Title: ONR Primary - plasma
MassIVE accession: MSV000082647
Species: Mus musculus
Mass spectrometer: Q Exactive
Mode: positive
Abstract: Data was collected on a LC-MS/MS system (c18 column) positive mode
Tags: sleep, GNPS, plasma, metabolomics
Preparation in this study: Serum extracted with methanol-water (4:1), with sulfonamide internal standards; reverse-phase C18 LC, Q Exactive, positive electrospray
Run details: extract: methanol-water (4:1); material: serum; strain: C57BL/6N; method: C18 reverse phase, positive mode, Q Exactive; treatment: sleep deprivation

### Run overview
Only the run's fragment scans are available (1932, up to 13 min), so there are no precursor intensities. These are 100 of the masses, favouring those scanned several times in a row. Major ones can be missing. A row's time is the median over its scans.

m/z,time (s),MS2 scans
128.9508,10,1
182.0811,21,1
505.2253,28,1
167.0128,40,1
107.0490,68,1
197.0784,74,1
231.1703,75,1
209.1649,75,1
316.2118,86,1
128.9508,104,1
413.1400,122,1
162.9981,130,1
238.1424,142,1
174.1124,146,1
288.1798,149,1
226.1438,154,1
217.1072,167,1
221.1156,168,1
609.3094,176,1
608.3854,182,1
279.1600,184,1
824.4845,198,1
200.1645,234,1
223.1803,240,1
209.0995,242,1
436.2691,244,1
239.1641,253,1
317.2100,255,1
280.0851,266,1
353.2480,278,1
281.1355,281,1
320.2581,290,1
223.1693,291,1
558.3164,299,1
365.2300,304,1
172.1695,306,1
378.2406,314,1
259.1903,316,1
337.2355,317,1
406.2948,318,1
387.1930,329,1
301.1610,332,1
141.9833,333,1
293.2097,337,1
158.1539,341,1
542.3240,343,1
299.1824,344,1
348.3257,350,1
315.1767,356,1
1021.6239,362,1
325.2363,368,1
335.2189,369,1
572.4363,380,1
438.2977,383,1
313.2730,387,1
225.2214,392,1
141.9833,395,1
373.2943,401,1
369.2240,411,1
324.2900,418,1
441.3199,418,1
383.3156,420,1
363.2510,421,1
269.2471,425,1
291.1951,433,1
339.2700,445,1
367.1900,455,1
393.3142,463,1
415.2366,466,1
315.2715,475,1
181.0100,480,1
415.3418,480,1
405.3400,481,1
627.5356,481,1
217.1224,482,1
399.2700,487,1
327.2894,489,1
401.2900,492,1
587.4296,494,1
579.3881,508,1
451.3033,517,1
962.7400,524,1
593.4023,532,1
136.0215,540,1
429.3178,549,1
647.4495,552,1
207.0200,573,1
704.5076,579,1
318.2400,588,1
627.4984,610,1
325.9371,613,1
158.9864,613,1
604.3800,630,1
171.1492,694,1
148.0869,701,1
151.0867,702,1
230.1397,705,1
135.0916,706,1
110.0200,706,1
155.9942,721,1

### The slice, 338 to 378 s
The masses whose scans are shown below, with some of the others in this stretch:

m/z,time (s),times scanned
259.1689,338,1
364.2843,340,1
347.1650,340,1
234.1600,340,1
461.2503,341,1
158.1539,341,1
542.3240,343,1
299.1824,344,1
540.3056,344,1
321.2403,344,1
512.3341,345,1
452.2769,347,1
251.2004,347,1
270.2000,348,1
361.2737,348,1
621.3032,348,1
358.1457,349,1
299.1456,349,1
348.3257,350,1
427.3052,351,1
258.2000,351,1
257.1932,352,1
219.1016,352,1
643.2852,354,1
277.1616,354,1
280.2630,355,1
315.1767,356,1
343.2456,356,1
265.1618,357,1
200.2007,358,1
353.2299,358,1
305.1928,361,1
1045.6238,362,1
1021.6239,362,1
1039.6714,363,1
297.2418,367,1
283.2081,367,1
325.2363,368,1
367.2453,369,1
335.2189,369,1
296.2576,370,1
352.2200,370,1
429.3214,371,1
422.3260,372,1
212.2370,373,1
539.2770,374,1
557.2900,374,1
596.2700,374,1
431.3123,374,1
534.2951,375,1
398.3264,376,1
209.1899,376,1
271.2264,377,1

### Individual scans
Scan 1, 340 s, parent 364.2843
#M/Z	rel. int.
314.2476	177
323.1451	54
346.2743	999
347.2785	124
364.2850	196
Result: Likely formula C22H37NO3 ([M+H]+, ion C22H38NO3+). Confidence 0.99.
Assigned peaks: 314.2476 = C21H32NO+ | 346.2743 = C22H36NO2+ (loss of H2O) | 364.2850 = precursor

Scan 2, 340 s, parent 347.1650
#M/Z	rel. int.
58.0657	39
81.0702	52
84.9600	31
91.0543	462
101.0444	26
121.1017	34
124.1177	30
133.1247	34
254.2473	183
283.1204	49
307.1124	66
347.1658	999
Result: By mass alone: 121.1017 C9H13+, 91.0543 C7H7+, 81.0702 C6H9+, 58.0657 C3H8N+.

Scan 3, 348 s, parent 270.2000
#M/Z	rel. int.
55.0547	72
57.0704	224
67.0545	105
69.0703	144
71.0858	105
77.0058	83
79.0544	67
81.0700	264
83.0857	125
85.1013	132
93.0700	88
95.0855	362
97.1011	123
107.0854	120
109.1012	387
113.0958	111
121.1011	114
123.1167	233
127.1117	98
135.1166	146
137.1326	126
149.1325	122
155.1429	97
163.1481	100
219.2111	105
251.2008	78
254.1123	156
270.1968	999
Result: Tentative formulas, best first: C14H28N3S+ 0.10. By mass alone: 163.1481 C12H19+, 149.1325 C11H17+, 137.1326 C10H17+, 135.1166 C10H15+, 123.1167 C9H15+, 121.1011 C9H13+, 109.1012 C8H13+, 107.0854 C8H11+, 97.1011 C7H13+, 95.0855 C7H11+, 93.0700 C7H9+, 85.1013 C6H13+, 83.0857 C6H11+, 81.0700 C6H9+, 79.0544 C6H7+, 71.0858 C5H11+, 69.0703 C5H9+, 67.0545 C5H7+, 57.0704 C4H9+, 55.0547 C4H7+.

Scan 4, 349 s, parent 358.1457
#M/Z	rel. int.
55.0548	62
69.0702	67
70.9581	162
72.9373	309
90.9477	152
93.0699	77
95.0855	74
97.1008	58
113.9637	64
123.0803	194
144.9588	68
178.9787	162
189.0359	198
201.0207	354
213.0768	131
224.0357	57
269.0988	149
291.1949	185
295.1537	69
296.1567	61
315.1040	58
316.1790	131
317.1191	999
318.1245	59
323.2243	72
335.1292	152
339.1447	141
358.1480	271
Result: By mass alone: 123.0803 C8H11O+, 97.1008 C7H13+, 95.0855 C7H11+, 93.0699 C7H9+, 69.0702 C5H9+, 55.0548 C4H7+.

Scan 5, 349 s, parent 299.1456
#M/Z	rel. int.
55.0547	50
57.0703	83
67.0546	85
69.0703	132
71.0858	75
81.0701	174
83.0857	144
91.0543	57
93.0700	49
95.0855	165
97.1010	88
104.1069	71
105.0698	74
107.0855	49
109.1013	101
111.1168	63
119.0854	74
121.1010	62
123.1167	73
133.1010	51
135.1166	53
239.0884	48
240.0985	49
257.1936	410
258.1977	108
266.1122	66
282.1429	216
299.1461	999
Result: By mass alone: 135.1166 C10H15+, 133.1010 C10H13+, 123.1167 C9H15+, 121.1010 C9H13+, 119.0854 C9H11+, 111.1168 C8H15+, 109.1013 C8H13+, 107.0855 C8H11+, 105.0698 C8H9+, 104.1069 C5H14NO+, 97.1010 C7H13+, 95.0855 C7H11+, 93.0700 C7H9+, 91.0543 C7H7+, 83.0857 C6H11+, 81.0701 C6H9+, 71.0858 C5H11+, 69.0703 C5H9+, 67.0546 C5H7+, 57.0703 C4H9+, 55.0547 C4H7+.

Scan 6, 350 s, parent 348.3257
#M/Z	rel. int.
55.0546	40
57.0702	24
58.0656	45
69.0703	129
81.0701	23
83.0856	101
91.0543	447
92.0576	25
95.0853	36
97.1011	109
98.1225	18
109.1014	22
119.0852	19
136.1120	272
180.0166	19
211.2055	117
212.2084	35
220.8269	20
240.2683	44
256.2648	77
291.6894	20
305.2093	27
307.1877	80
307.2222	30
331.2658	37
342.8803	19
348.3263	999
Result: Ion formula C23H42NO+; adduct and structure open. Confidence 1.00. Likely class: Benzene and substituted derivatives.
Assigned peaks: 55.0546 = C4H7+ | 57.0702 = C4H9+ | 58.0656 = C3H8N+ | 69.0703 = C5H9+ | 81.0701 = C6H9+ | 83.0856 = C6H11+ | 91.0543 = C7H7+ | 95.0853 = C7H11+ | 97.1011 = C7H13+ | 109.1014 = C8H13+ | 119.0852 = C9H11+ | 136.1120 = C9H14N+ | 211.2055 = C14H27O+ | 240.2683 = C16H34N+ | 348.3263 = precursor

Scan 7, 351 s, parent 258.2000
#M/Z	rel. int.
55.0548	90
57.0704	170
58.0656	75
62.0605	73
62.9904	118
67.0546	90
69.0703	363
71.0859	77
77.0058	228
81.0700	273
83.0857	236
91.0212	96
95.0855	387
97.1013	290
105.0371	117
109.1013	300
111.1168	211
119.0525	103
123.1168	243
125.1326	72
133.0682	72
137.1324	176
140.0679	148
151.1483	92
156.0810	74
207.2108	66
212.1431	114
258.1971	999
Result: Tentative formulas, best first: C13H28N3S+ 0.16. By mass alone: 151.1483 C11H19+, 137.1324 C10H17+, 125.1326 C9H17+, 123.1168 C9H15+, 111.1168 C8H15+, 109.1013 C8H13+, 97.1013 C7H13+, 95.0855 C7H11+, 83.0857 C6H11+, 81.0700 C6H9+, 71.0859 C5H11+, 69.0703 C5H9+, 67.0546 C5H7+, 58.0656 C3H8N+, 57.0704 C4H9+, 55.0548 C4H7+.

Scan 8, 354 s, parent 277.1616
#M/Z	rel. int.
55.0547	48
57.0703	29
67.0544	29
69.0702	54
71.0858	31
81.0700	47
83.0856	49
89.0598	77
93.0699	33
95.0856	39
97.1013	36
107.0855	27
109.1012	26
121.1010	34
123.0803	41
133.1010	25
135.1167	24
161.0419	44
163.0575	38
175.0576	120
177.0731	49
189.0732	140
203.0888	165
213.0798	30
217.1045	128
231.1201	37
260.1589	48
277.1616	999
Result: Ion formula C17H25OS+; adduct and structure open. Confidence 0.91.
Assigned peaks: 55.0547 = C4H7+ | 57.0703 = C4H9+ | 67.0544 = C5H7+ | 69.0702 = C5H9+ | 71.0858 = C5H11+ | 81.0700 = C6H9+ | 83.0856 = C6H11+ | 93.0699 = C7H9+ | 95.0856 = C7H11+ | 97.1013 = C7H13+ | 107.0855 = C8H11+ | 109.1012 = C8H13+ | 121.1010 = C9H13+ | 123.0803 = C8H11O+ | 133.1010 = C10H13+ | 135.1167 = C10H15+ | 161.0419 = C10H9S+ | 163.0575 = C10H11S+ | 175.0576 = C11H11S+ | 177.0731 = C11H13S+ | 189.0732 = C12H13S+ (loss of C5H12O) | 203.0888 = C13H15S+ (loss of C4H10O) | 217.1045 = C14H17S+ (loss of C3H8O) | 231.1201 = C15H19S+ (loss of C2H6O) | 260.1589 = C17H24S+• | 277.1616 = precursor

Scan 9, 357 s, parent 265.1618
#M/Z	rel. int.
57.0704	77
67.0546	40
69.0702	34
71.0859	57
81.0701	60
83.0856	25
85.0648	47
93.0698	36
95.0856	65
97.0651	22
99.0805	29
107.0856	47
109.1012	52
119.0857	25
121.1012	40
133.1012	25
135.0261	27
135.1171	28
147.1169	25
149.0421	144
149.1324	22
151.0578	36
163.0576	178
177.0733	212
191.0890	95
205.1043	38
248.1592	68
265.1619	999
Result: Tentative composition C16H25OS+. Confidence 0.89.
Assigned peaks: 57.0704 = C4H9+ | 67.0546 = C5H7+ | 69.0702 = C5H9+ | 71.0859 = C5H11+ | 81.0701 = C6H9+ | 83.0856 = C6H11+ | 85.0648 = C5H9O+ | 93.0698 = C7H9+ | 95.0856 = C7H11+ | 97.0651 = C6H9O+ | 99.0805 = C6H11O+ | 107.0856 = C8H11+ | 109.1012 = C8H13+ | 119.0857 = C9H11+ | 121.1012 = C9H13+ | 133.1012 = C10H13+ | 135.0261 = C8H7S+ | 135.1171 = C10H15+ | 147.1169 = C11H15+ | 149.0421 = C9H9S+ | 149.1324 = C11H17+ | 151.0578 = C9H11S+ | 163.0576 = C10H11S+ | 177.0733 = C11H13S+ (loss of C5H12O) | 191.0890 = C12H15S+ (loss of C4H10O) | 205.1043 = C13H17S+ (loss of C3H8O) | 248.1592 = C16H24S+• | 265.1619 = precursor

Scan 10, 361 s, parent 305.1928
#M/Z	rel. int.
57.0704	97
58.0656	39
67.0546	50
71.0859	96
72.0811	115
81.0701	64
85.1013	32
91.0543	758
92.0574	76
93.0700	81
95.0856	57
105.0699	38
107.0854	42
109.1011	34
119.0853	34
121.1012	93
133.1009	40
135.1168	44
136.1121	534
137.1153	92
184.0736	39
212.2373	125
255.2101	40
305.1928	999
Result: By mass alone: 136.1121 C9H14N+, 135.1168 C10H15+, 133.1009 C10H13+, 121.1012 C9H13+, 107.0854 C8H11+, 95.0856 C7H11+, 93.0700 C7H9+, 91.0543 C7H7+, 81.0701 C6H9+, 72.0811 C4H10N+, 71.0859 C5H11+, 67.0546 C5H7+, 58.0656 C3H8N+, 57.0704 C4H9+.

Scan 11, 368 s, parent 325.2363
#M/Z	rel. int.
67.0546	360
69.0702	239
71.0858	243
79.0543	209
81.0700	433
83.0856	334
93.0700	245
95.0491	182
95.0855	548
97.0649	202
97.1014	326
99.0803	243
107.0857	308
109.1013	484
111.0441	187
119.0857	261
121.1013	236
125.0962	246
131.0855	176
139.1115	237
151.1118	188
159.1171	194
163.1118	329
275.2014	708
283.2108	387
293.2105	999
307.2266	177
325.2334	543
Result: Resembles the [M+H]+ spectrum of FA 18:3;O (m/z 295.2268); the precursor differs by +CH2O. That gives C19H32O4 ([M+H]+). Treat the relationship as a lead only.
Assigned peaks: 67.0546 = C5H7+ | 69.0702 = C5H9+ | 71.0858 = C5H11+ | 79.0543 = C6H7+ | 81.0700 = C6H9+ | 83.0856 = C6H11+ | 93.0700 = C7H9+ | 95.0491 = C6H7O+ | 95.0855 = C7H11+ | 97.0649 = C6H9O+ | 97.1014 = C7H13+ | 99.0803 = C6H11O+ | 107.0857 = C8H11+ | 109.1013 = C8H13+ | 111.0441 = C6H7O2+ | 119.0857 = C9H11+ | 121.1013 = C9H13+ | 125.0962 = C8H13O+ | 131.0855 = C10H11+ | 139.1115 = C9H15O+ | 151.1118 = C10H15O+ | 159.1171 = C12H15+ | 163.1118 = C11H15O+ | 307.2266 = C19H31O3+ (loss of H2O)

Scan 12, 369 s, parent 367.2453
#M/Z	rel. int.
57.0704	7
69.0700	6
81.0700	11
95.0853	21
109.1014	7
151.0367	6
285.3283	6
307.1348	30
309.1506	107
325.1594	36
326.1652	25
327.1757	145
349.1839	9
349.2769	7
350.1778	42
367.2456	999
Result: Tentative composition C19H36NaO5+. This ion alone may not settle the call.

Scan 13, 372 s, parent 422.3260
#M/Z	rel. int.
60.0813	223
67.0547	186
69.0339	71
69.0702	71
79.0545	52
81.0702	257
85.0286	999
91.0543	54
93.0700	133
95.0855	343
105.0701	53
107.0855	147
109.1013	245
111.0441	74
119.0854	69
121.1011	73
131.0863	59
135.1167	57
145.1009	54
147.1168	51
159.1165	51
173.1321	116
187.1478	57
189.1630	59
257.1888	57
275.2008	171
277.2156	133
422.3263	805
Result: Ion formula C25H44NO4+; adduct and structure open. Confidence 1.00. Likely class: Fatty Acyls.
Assigned peaks: 60.0813 = C3H10N+ | 67.0547 = C5H7+ | 69.0339 = C4H5O+ | 69.0702 = C5H9+ | 79.0545 = C6H7+ | 81.0702 = C6H9+ | 85.0286 = C4H5O2+ | 91.0543 = C7H7+ | 93.0700 = C7H9+ | 95.0855 = C7H11+ | 105.0701 = C8H9+ | 107.0855 = C8H11+ | 109.1013 = C8H13+ | 111.0441 = C6H7O2+ | 119.0854 = C9H11+ | 121.1011 = C9H13+ | 131.0863 = C10H11+ | 135.1167 = C10H15+ | 145.1009 = C11H13+ | 147.1168 = C11H15+ | 159.1165 = C12H15+ | 173.1321 = C13H17+ | 187.1478 = C14H19+ | 189.1630 = C14H21+ | 275.2008 = C18H27O2+ | 277.2156 = C18H29O2+ | 422.3263 = precursor

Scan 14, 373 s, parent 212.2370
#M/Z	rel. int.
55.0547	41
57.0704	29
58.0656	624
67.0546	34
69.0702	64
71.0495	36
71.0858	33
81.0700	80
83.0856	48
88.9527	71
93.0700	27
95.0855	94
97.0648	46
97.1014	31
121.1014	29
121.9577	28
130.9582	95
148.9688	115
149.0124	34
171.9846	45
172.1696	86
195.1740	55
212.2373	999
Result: Ion formula C14H30N+; adduct and structure open. Confidence 0.96.
Assigned peaks: 55.0547 = C4H7+ | 57.0704 = C4H9+ | 58.0656 = C3H8N+ | 67.0546 = C5H7+ | 69.0702 = C5H9+ | 71.0858 = C5H11+ | 81.0700 = C6H9+ | 83.0856 = C6H11+ | 95.0855 = C7H11+ | 97.1014 = C7H13+ | 212.2373 = precursor

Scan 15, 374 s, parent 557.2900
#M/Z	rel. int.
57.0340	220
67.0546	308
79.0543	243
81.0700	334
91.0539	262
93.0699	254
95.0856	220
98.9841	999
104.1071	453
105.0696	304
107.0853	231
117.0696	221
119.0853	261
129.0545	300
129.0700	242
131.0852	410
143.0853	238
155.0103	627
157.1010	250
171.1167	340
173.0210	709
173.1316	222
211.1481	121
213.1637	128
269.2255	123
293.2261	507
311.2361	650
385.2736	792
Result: By mass alone: 171.1167 C13H15+, 157.1010 C12H13+, 143.0853 C11H11+, 131.0852 C10H11+, 129.0700 C10H9+, 129.0545 C6H9O3+, 119.0853 C9H11+, 117.0696 C9H9+, 107.0853 C8H11+, 105.0696 C8H9+, 104.1071 C5H14NO+, 95.0856 C7H11+, 93.0699 C7H9+, 91.0539 C7H7+, 81.0700 C6H9+, 79.0543 C6H7+, 67.0546 C5H7+, 57.0340 C3H5O+.

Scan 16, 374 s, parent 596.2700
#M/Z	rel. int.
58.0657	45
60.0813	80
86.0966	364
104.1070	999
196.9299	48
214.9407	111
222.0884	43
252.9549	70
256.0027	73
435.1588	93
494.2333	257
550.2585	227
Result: By mass alone: 104.1070 C5H14NO+, 86.0966 C5H12N+, 60.0813 C3H10N+.

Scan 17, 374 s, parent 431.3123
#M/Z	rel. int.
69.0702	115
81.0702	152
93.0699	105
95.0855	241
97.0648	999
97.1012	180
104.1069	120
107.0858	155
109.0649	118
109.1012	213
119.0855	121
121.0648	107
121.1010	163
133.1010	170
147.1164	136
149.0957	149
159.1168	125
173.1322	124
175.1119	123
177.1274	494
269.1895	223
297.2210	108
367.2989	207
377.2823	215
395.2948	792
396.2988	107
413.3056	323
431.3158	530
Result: By mass alone: 173.1322 C13H17+, 159.1168 C12H15+, 147.1164 C11H15+, 133.1010 C10H13+, 121.1010 C9H13+, 121.0648 C8H9O+, 119.0855 C9H11+, 109.1012 C8H13+, 109.0649 C7H9O+, 107.0858 C8H11+, 104.1069 C5H14NO+, 97.1012 C7H13+, 97.0648 C6H9O+, 95.0855 C7H11+, 93.0699 C7H9+, 81.0702 C6H9+, 69.0702 C5H9+.

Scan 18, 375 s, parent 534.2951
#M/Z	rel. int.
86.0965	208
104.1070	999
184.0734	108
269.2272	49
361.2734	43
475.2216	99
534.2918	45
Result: Likely the lipid LPC 16:0 (C24H50NO7P, [M+K]+). Confidence 0.79.
Assigned peaks: 86.0965 = C5H12N+ | 104.1070 = C5H14NO+ | 269.2272 = C20H29+ | 361.2734 = C23H37O3+ | 475.2216 = C21H41KO7P+ (loss of C3H9N) | 534.2918 = precursor

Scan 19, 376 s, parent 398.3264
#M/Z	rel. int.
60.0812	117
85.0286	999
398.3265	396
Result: Ion formula C23H44NO4+; adduct and structure open. Confidence 1.00. Likely class: Fatty Acyls.
Assigned peaks: 60.0812 = C3H10N+ | 85.0286 = C4H5O2+ | 398.3265 = precursor

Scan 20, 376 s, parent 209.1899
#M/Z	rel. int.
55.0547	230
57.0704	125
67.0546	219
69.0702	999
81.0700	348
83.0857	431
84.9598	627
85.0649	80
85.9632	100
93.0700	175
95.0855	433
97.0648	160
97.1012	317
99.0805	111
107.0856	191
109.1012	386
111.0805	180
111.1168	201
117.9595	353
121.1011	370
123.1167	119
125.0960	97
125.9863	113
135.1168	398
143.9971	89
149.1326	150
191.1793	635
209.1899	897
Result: Likely formula C14H26O2 ([M+H-H2O]+, ion C14H25O+). Confidence 0.87. Likely class: Fatty Acyls.
Assigned peaks: 55.0547 = C4H7+ | 57.0704 = C4H9+ | 67.0546 = C5H7+ | 69.0702 = C5H9+ | 81.0700 = C6H9+ | 83.0857 = C6H11+ | 85.0649 = C5H9O+ | 93.0700 = C7H9+ | 95.0855 = C7H11+ | 97.0648 = C6H9O+ | 97.1012 = C7H13+ | 99.0805 = C6H11O+ | 107.0856 = C8H11+ | 109.1012 = C8H13+ | 111.0805 = C7H11O+ (loss of C7H14) | 111.1168 = C8H15+ (loss of C6H10O) | 121.1011 = C9H13+ (loss of C5H12O) | 123.1167 = C9H15+ (loss of C5H10O) | 125.0960 = C8H13O+ (loss of C6H12) | 135.1168 = C10H15+ (loss of C4H10O) | 149.1326 = C11H17+ (loss of C3H8O) | 191.1793 = C14H23+ (loss of H2O) | 209.1899 = precursor

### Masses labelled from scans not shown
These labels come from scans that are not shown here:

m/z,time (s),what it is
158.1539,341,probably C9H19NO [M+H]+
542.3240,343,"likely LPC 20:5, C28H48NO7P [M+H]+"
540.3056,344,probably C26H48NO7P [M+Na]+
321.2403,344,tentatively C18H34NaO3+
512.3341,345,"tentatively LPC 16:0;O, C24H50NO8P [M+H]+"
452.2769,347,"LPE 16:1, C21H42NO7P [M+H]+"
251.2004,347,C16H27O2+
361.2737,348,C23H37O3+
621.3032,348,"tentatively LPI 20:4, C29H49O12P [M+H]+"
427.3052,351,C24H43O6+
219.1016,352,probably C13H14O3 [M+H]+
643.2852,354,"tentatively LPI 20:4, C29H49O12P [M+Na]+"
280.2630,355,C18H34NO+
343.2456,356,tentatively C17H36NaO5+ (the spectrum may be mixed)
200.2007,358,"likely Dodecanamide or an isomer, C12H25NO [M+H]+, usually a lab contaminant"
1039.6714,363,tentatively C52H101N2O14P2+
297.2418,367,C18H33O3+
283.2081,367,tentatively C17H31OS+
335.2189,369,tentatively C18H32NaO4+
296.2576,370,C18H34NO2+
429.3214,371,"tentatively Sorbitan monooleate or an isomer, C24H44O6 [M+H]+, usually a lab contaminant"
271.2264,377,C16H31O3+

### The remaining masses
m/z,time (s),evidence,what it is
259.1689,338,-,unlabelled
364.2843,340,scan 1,probably C22H37NO3 [M+H]+
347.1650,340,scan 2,unlabelled
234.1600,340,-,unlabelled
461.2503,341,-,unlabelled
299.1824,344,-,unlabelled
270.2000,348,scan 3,unlabelled
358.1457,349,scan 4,unlabelled
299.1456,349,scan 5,unlabelled
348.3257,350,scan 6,C23H42NO+
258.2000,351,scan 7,unlabelled
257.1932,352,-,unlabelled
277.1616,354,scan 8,C17H25OS+
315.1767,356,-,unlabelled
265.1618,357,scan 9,tentatively C16H25OS+
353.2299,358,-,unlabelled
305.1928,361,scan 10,unlabelled
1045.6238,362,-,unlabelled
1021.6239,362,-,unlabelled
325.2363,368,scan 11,probably C19H32O4 [M+H]+
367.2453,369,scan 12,tentatively C19H36NaO5+
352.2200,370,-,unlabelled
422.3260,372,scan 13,C25H44NO4+
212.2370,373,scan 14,C14H30N+
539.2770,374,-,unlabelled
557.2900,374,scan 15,unlabelled
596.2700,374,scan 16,unlabelled
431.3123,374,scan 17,unlabelled
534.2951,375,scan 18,"likely LPC 16:0, C24H50NO7P [M+K]+"
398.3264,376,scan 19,C23H44NO4+
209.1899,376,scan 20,probably C14H26O2 [M+H-H2O]+